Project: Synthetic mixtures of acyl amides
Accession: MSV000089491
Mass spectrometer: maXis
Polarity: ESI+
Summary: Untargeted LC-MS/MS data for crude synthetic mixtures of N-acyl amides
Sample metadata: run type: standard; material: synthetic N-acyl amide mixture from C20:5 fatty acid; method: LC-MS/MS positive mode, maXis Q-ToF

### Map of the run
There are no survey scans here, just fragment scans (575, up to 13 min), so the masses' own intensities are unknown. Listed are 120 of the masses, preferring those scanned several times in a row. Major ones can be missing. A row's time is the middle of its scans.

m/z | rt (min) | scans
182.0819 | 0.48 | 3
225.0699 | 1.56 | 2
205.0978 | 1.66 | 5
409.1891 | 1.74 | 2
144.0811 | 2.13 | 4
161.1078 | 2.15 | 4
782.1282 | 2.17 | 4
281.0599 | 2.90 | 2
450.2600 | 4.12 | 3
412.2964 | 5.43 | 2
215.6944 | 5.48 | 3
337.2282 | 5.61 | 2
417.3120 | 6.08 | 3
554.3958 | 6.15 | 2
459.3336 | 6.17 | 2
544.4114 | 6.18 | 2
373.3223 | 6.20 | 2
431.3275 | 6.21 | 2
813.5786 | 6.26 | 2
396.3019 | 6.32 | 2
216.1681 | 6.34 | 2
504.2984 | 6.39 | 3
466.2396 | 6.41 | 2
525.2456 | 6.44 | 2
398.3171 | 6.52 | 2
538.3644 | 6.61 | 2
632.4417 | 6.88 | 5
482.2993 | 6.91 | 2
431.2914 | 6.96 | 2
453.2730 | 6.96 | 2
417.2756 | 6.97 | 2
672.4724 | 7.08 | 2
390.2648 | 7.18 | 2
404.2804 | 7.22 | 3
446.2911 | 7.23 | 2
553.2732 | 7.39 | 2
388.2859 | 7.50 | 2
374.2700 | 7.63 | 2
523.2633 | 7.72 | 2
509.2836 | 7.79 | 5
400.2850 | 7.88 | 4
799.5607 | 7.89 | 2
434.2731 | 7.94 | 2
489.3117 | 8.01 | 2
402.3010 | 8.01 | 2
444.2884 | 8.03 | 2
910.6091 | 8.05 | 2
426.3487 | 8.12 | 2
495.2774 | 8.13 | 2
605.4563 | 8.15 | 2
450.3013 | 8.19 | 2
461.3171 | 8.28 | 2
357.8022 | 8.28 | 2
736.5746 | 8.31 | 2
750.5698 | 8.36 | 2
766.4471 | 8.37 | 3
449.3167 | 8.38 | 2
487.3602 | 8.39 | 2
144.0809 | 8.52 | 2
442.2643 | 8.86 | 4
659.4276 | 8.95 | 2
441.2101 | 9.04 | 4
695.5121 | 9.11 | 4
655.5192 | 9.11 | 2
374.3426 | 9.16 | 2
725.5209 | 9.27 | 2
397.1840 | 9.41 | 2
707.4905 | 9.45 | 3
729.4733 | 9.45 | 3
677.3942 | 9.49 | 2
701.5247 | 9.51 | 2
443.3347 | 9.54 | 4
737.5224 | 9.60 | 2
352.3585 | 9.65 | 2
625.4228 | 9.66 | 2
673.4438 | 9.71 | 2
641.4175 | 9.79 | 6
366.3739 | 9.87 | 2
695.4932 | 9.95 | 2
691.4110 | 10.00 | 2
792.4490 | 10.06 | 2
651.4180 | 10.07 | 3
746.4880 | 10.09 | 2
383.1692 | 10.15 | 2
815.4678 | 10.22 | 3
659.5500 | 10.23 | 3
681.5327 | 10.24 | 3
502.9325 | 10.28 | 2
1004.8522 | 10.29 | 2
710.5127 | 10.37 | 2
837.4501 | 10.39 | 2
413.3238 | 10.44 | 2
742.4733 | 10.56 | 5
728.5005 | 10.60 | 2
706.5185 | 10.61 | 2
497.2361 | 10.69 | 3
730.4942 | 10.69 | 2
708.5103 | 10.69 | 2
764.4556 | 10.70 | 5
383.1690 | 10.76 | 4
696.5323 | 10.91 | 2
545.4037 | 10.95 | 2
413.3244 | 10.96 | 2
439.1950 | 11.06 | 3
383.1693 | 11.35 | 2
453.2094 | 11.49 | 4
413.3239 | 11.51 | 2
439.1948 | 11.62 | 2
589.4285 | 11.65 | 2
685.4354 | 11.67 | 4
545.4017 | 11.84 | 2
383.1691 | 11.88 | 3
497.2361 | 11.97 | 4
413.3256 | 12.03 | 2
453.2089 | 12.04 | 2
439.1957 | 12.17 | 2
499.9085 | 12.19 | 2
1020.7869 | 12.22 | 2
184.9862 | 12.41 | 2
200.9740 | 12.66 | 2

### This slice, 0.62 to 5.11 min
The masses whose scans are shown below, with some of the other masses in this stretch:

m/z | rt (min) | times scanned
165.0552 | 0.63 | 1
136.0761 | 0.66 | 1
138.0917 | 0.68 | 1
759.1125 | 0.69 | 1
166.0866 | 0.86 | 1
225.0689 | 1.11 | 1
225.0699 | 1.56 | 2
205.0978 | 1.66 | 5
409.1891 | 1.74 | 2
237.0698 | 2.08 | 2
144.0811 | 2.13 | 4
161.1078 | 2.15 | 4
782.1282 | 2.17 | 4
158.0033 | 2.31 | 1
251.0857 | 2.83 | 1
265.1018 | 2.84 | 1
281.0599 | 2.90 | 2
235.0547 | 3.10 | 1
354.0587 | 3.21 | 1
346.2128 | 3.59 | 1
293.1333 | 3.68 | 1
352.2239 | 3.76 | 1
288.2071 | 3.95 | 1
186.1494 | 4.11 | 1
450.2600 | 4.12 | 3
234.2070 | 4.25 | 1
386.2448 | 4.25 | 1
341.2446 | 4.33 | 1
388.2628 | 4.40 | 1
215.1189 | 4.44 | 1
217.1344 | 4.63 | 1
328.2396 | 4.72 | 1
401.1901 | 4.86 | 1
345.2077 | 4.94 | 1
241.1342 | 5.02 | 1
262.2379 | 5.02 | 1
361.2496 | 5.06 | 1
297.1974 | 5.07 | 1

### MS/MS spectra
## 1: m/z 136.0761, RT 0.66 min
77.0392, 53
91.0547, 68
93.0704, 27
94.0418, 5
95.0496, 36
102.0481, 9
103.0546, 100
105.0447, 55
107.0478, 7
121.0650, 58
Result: Ion formula C8H10NO+; adduct and structure open. May be an in-source fragment.

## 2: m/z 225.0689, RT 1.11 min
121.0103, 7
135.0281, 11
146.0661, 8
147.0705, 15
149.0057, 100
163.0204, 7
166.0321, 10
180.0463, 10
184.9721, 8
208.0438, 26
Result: Ion formula probably C10H13N2O2S+. This spectrum alone may not be enough to confirm it. (p = 0.55).
Fragment ions:
  121.0103 C7H5S+ (loss of C3H8N2O2)
  149.0057 C8H5OS+ (loss of C2H8N2O)
  166.0321 C8H8NOS+ (loss of C2H5NO)
  208.0438 C10H10NO2S+ (loss of NH3)

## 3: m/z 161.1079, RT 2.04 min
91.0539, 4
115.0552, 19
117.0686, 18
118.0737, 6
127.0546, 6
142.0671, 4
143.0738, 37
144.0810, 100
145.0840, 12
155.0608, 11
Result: [M+H]+ of C10H12N2, probably Tryptamine, NCCc1c[nH]c2ccccc12. (p = 0.83). Class: Indoles and derivatives.
Possible structures for C10H12N2 [M+H]+ (probability):
  Tryptamine, NCCc1c[nH]c2ccccc12 (83%)
  something else (17%)
Fragment ions:
  115.0552 C9H7+ (loss of CH6N2)
  143.0738 C10H9N+•
  144.0810 C10H10N+ (loss of NH3)

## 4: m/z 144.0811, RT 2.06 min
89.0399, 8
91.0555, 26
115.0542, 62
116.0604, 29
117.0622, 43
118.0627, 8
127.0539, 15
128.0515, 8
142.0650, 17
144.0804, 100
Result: Elutes with scan 3, and together they fit one molecule, C10H12N2, as [M+H]+ there and [M+H-NH3]+ here. That would make the ion C10H10N+.

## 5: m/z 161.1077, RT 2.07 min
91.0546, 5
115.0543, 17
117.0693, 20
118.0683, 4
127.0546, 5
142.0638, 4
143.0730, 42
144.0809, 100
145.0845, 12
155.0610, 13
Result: [M+H]+ of C10H12N2, probably Tryptamine, NCCc1c[nH]c2ccccc12. (p = 0.83). Class: Indoles and derivatives.
Possible structures for C10H12N2 [M+H]+ (probability):
  Tryptamine, NCCc1c[nH]c2ccccc12 (83%)
  something else (17%)
Fragment ions:
  91.0546 C7H7+ (loss of C3H6N2)
  115.0543 C9H7+ (loss of CH6N2)
  117.0693 C9H9+ (loss of CH4N2)
  143.0730 C10H9N+•
  144.0809 C10H10N+ (loss of NH3)

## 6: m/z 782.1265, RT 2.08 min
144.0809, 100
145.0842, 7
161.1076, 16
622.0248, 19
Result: Fragments with one fitting formula: 161.1076 C10H13N2+, 144.0809 C10H10N+. No confident formula. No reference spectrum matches.

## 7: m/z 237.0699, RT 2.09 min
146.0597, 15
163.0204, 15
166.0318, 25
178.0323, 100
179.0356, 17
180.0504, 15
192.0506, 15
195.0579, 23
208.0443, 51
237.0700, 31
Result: Ion formula probably C11H13N2O2S+. This spectrum alone may not be enough to confirm it. (p = 0.81).
Fragment ions:
  146.0597 C9H8NO+ (loss of C2H5NOS)
  166.0318 C8H8NOS+ (loss of C3H5NO)
  178.0323 C9H8NOS+ (loss of C2H5NO)
  237.0700 C11H13N2O2S+ (precursor)

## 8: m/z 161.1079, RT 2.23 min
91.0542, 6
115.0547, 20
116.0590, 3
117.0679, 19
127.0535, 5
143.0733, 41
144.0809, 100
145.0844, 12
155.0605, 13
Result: [M+H]+ of C10H12N2, probably Tryptamine, NCCc1c[nH]c2ccccc12. (p = 0.83). Class: Indoles and derivatives.
Possible structures for C10H12N2 [M+H]+ (probability):
  Tryptamine, NCCc1c[nH]c2ccccc12 (83%)
  something else (17%)
Fragment ions:
  91.0542 C7H7+ (loss of C3H6N2)
  115.0547 C9H7+ (loss of CH6N2)
  143.0733 C10H9N+•
  144.0809 C10H10N+ (loss of NH3)

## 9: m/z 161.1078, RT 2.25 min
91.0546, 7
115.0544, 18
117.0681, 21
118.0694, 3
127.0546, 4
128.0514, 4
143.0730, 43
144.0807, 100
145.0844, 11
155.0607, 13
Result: [M+H]+ of C10H12N2, probably Tryptamine, NCCc1c[nH]c2ccccc12. (p = 0.83). Class: Indoles and derivatives.
Possible structures for C10H12N2 [M+H]+ (probability):
  Tryptamine, NCCc1c[nH]c2ccccc12 (83%)
  something else (17%)
Fragment ions:
  91.0546 C7H7+ (loss of C3H6N2)
  115.0544 C9H7+ (loss of CH6N2)
  143.0730 C10H9N+•
  144.0807 C10H10N+ (loss of NH3)

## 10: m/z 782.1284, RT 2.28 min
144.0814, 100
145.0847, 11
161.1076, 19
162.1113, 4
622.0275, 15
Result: Fragments with one fitting formula: 161.1076 C10H13N2+, 144.0814 C10H10N+. No confident formula. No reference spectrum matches.

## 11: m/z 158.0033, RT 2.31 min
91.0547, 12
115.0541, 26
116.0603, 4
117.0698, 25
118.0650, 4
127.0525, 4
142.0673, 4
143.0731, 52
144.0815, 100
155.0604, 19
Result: No confident formula. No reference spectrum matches.

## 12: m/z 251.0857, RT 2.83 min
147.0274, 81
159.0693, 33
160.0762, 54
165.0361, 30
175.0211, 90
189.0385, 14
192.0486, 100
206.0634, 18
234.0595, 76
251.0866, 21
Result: Losses from the precursor: NH3 to 234.0595, CH3NO to 206.0634. No confident formula. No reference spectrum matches.

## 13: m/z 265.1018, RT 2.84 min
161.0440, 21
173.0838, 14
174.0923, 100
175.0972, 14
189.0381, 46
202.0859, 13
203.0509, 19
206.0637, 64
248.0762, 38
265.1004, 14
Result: Losses from the precursor: NH3 to 248.0762. Candidate ion formulas, none certain: C13H17N2O2S+, score 0.73. If right, neutral C13H16N2O2S, [M+H]+. If C13H17N2O2S+: assigned ions: 206.0637 C11H12NOS+, 202.0859 C12H12NO2+, 189.0381 C11H9OS+, 174.0923 C11H12NO+. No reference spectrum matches.

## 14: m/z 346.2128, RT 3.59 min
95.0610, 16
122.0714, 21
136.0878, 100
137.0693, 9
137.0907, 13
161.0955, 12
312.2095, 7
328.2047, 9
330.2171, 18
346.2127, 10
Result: Candidate ion formulas, none certain: C19H28N3O3+, score 0.92. If right, neutral C19H27N3O3, [M+H]+. If C19H28N3O3+: peaks explained: 136.0878 C7H10N3+, 122.0714 C6H8N3+, 95.0610 C5H7N2+. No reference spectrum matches.

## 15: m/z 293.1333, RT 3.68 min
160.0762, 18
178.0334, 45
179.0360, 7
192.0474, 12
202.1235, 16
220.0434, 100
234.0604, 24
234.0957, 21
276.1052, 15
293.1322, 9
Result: Likely calcium adduct ion: CaC11H27NO3S+. (p = 0.54)

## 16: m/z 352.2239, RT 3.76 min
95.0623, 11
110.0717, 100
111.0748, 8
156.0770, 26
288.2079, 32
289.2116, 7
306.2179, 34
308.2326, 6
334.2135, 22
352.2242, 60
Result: Level 3: related to the [M+H]+ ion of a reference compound, CCCCCCCCCC(=O)N=C(Cc1c[nH]cn1)C(=O)O, with +C2H4O (+44.0262 Da). That gives C18H29N3O4 ([M+H]+). The scaffold is a hypothesis.
Fragment ions:
  110.0717 C5H8N3+
  156.0770 C6H10N3O2+ (loss of C12H20O2)
  306.2179 C17H28N3O2+ (loss of CH2O2)
  334.2135 C18H28N3O3+ (loss of H2O)
  352.2242 C18H30N3O4+ (precursor)

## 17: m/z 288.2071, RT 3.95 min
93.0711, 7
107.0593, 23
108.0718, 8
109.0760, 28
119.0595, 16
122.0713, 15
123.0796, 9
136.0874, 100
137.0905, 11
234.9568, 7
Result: Fragments with one fitting formula: 136.0874 C7H10N3+, 122.0713 C6H8N3+, 109.0760 C6H9N2+. Candidate ion formulas, none certain: C17H26N3O+, score 0.24. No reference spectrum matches.

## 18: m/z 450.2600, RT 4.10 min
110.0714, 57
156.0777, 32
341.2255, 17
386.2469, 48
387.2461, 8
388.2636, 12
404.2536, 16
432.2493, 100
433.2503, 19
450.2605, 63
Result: Losses from the precursor: H2O to 432.2493, CH2O2 to 404.2536. Fragments with one fitting formula: 110.0714 C5H8N3+. Often a marker: 110.0714 (histidine immonium); isomers are possible. No confident formula. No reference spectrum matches.

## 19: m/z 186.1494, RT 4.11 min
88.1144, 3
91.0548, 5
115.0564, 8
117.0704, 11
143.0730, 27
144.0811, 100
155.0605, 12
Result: Ion formula probably C10H20NO2+. Much of the strong signal is not assigned to this ion.

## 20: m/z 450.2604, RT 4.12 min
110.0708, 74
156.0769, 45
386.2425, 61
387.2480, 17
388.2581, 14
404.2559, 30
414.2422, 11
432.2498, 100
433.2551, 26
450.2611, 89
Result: Losses from the precursor: H2O to 432.2498, CH2O2 to 404.2559. Fragments with one fitting formula: 156.0769 C6H10N3O2+, 110.0708 C5H8N3+. Often a marker: 110.0708 (histidine immonium); isomers are possible. No confident formula. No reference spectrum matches.

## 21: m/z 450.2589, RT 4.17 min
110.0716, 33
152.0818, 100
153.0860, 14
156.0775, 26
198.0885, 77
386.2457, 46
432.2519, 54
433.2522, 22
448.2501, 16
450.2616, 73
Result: Fragments with one fitting formula: 152.0818 C7H10N3O+, 110.0716 C5H8N3+. Often a marker: 110.0716 (histidine immonium); isomers are possible. Candidate ion formulas, none certain: C23H36N3O6+, score 0.15. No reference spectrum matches.

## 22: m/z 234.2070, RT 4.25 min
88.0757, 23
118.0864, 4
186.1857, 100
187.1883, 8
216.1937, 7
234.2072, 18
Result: [M+H]+ of C12H27NO3; best candidate, uncertain: N,N-bis(2-hydroxyethyl)octan-1-amine oxide, CCCCCCCC[N+]([O-])(CCO)CCO. (p = 0.54).
Possible structures for C12H27NO3 [M+H]+ (probability):
  N,N-bis(2-hydroxyethyl)octan-1-amine oxide, CCCCCCCC[N+]([O-])(CCO)CCO (54%)
  CCCCC(CC)C[N+]([O-])(CCO)CCO (in silico) (4%)
  something else (42%)
Fragment ions:
  88.0757 C4H10NO+ (loss of C8H18O2)
  118.0864 C5H12NO2+ (loss of C7H16O)
  186.1857 C11H24NO+ (loss of CH4O2)
  234.2072 C12H28NO3+ (precursor)

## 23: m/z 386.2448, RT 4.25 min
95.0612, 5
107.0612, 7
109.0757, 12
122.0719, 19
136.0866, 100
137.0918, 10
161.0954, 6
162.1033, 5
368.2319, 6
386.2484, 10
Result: Ion formula probably C22H32N3O3+. (p = 0.61).
Fragment ions:
  95.0612 C5H7N2+
  107.0612 C6H7N2+
  109.0757 C6H9N2+
  122.0719 C6H8N3+
  136.0866 C7H10N3+
  162.1033 C9H12N3+
  386.2484 C22H32N3O3+ (precursor)

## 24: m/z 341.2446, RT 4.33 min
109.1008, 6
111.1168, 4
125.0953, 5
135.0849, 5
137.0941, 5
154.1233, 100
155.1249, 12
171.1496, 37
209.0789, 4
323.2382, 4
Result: Ion C18H33N2O4+, likely [M+H]+ of C18H32N2O4; structure open. (p = 0.85).
Fragment ions:
  109.1008 C8H13+
  154.1233 C9H16NO+ (loss of C9H17NO3)
  171.1496 C9H19N2O+ (loss of C9H14O3)

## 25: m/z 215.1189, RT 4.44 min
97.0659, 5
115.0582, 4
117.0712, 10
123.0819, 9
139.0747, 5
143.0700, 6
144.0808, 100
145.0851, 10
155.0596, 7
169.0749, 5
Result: Fragments with one fitting formula: 144.0808 C10H10N+. Candidate ion formulas, none certain: C13H15N2O+, score 0.40. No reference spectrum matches.

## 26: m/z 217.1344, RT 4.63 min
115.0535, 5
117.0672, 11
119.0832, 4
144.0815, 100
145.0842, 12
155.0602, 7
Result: Candidate ion formulas, none certain: C13H17N2O+, score 0.58. If right, neutral C13H16N2O, [M+H]+. If C13H17N2O+: fragment formulas: 155.0602 C10H7N2+, 144.0815 C10H10N+, 115.0535 C9H7+. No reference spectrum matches.

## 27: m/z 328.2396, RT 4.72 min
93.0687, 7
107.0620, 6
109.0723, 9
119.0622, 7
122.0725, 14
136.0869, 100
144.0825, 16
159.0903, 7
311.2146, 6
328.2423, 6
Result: Fragments with one fitting formula: 136.0869 C7H10N3+. Candidate ion formulas, none certain: C20H30N3O+, score 0.82. If right, neutral C20H29N3O, [M+H]+. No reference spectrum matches.

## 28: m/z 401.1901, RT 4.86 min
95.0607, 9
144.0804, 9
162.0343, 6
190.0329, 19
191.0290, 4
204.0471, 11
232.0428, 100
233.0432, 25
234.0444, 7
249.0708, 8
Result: Fragments with one fitting formula: 144.0804 C10H10N+, 95.0607 C5H7N2+. No confident formula. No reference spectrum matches.

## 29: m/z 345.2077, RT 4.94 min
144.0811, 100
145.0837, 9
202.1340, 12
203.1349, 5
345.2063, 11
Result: Ion formula probably C22H25N4+. (p = 0.69).
Fragment ions:
  144.0811 C10H10N+
  202.1340 C12H16N3+ (loss of C10H9N)
  345.2063 C22H25N4+ (precursor)

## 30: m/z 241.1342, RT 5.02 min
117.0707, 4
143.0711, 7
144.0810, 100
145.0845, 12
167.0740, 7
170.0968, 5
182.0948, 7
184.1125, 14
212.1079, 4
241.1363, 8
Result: Ion C15H17N2O+, likely [M+H]+ of C15H16N2O; structure open. (p = 0.72). Class: Indoles and derivatives.
Possible structures for C15H16N2O [M+H]+ (probability):
  2,4,6,7,12,12b-hexahydro-1H-indolo[2,3-a]quinolizin-3-one, O=C1CCC2c3[nH]c4ccccc4c3CCN2C1 (11%)
  N-[2-(1H-indol-3-yl)ethyl]pent-4-ynamide, C#CCCC(=O)NCCc1c[nH]c2ccccc12 (4%)
  something else (85%)
Fragment ions:
  117.0707 C9H9+ (loss of C6H8N2O)
  144.0810 C10H10N+ (loss of C5H7NO)
  170.0968 C12H12N+ (loss of C3H5NO)
  184.1125 C13H14N+ (loss of C2H3NO)
  241.1363 C15H17N2O+ (precursor)

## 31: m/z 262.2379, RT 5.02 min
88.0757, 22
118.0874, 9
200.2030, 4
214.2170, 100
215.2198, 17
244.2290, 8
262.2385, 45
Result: Ion C14H32NO3+, likely [M+H]+ of C14H31NO3; structure open. (p = 0.82).
Possible structures for C14H31NO3 [M+H]+ (probability):
  N,N-bis(2-hydroxyethyl)decan-1-amine oxide, CCCCCCCCCC[N+]([O-])(CCO)CCO (35%)
  something else (65%)
Fragment ions:
  88.0757 C4H10NO+ (loss of C10H22O2)
  118.0874 C5H12NO2+ (loss of C9H20O)
  214.2170 C13H28NO+ (loss of CH4O2)
  262.2385 C14H32NO3+ (precursor)

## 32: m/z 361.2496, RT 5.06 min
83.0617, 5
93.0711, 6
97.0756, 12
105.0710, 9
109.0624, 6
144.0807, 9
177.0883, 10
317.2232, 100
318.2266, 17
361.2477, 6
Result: Ion formula probably C21H33N2O3+. (p = 0.76).
Fragment ions:
  97.0756 C5H9N2+
  105.0710 C8H9+
  144.0807 C10H10N+
  317.2232 C19H29N2O2+ (loss of C2H4O)
  361.2477 C21H33N2O3+ (precursor)

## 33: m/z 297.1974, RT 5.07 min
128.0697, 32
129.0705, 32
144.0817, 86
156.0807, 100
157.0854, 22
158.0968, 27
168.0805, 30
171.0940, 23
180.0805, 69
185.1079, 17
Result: Ion formula C19H25N2O+; adduct and structure open. (p = 0.95).
Fragment ions:
  129.0705 C10H9+ (loss of C9H16N2O)
  144.0817 C10H10N+ (loss of C9H15NO)
  156.0807 C11H10N+ (loss of C8H15NO)
  158.0968 C11H12N+ (loss of C8H13NO)
  168.0805 C12H10N+ (loss of C7H15NO)
  180.0805 C13H10N+ (loss of C6H15NO)
  185.1079 C12H13N2+ (loss of C7H12O)

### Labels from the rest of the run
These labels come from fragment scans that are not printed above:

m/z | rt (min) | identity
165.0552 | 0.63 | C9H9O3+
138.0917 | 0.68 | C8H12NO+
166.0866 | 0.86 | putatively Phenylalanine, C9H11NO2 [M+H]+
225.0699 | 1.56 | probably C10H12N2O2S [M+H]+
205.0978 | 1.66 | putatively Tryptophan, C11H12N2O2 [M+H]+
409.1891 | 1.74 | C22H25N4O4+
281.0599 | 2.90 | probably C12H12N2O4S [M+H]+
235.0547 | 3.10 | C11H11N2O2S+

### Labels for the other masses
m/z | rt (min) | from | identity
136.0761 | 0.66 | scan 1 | probably C8H10NO+
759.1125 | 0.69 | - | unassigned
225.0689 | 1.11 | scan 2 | tentatively C10H13N2O2S+
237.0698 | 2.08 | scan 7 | tentatively C11H13N2O2S+
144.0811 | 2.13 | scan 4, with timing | probably [M+H-NH3]+ of the molecule that gives 161.1078 (likely Tryptamine)
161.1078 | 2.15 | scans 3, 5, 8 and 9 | likely Tryptamine, C10H12N2 [M+H]+
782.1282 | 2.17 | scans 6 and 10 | unassigned
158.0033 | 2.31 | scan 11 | unassigned
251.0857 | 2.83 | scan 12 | unassigned
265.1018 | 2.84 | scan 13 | unassigned
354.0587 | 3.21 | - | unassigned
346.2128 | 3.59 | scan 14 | unassigned
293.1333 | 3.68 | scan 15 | probably a calcium adduct ion
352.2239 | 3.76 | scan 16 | probably C18H29N3O4 [M+H]+
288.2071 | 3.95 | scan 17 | unassigned
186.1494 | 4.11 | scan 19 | tentatively C10H20NO2+ (the spectrum may be mixed)
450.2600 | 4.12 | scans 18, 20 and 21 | unassigned
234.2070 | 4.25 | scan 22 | tentatively N,N-bis(2-hydroxyethyl)octan-1-amine oxide, C12H27NO3 [M+H]+, usually a lab contaminant
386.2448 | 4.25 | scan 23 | tentatively C22H32N3O3+
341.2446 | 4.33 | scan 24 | probably C18H32N2O4 [M+H]+
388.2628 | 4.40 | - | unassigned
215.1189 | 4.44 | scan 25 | unassigned
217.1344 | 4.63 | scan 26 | unassigned
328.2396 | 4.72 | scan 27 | unassigned
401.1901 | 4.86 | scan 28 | unassigned
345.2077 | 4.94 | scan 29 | tentatively C22H25N4+
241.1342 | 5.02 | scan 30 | probably C15H16N2O [M+H]+
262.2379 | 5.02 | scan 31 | probably C14H31NO3 [M+H]+
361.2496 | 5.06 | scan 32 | tentatively C21H33N2O3+
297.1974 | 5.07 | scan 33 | C19H25N2O+

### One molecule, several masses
- At 2.15 min, 2 masses probably come from one molecule, likely Tryptamine (C10H12N2): 161.1078 [M+H]+ and 144.0811 [M+H-NH3]+.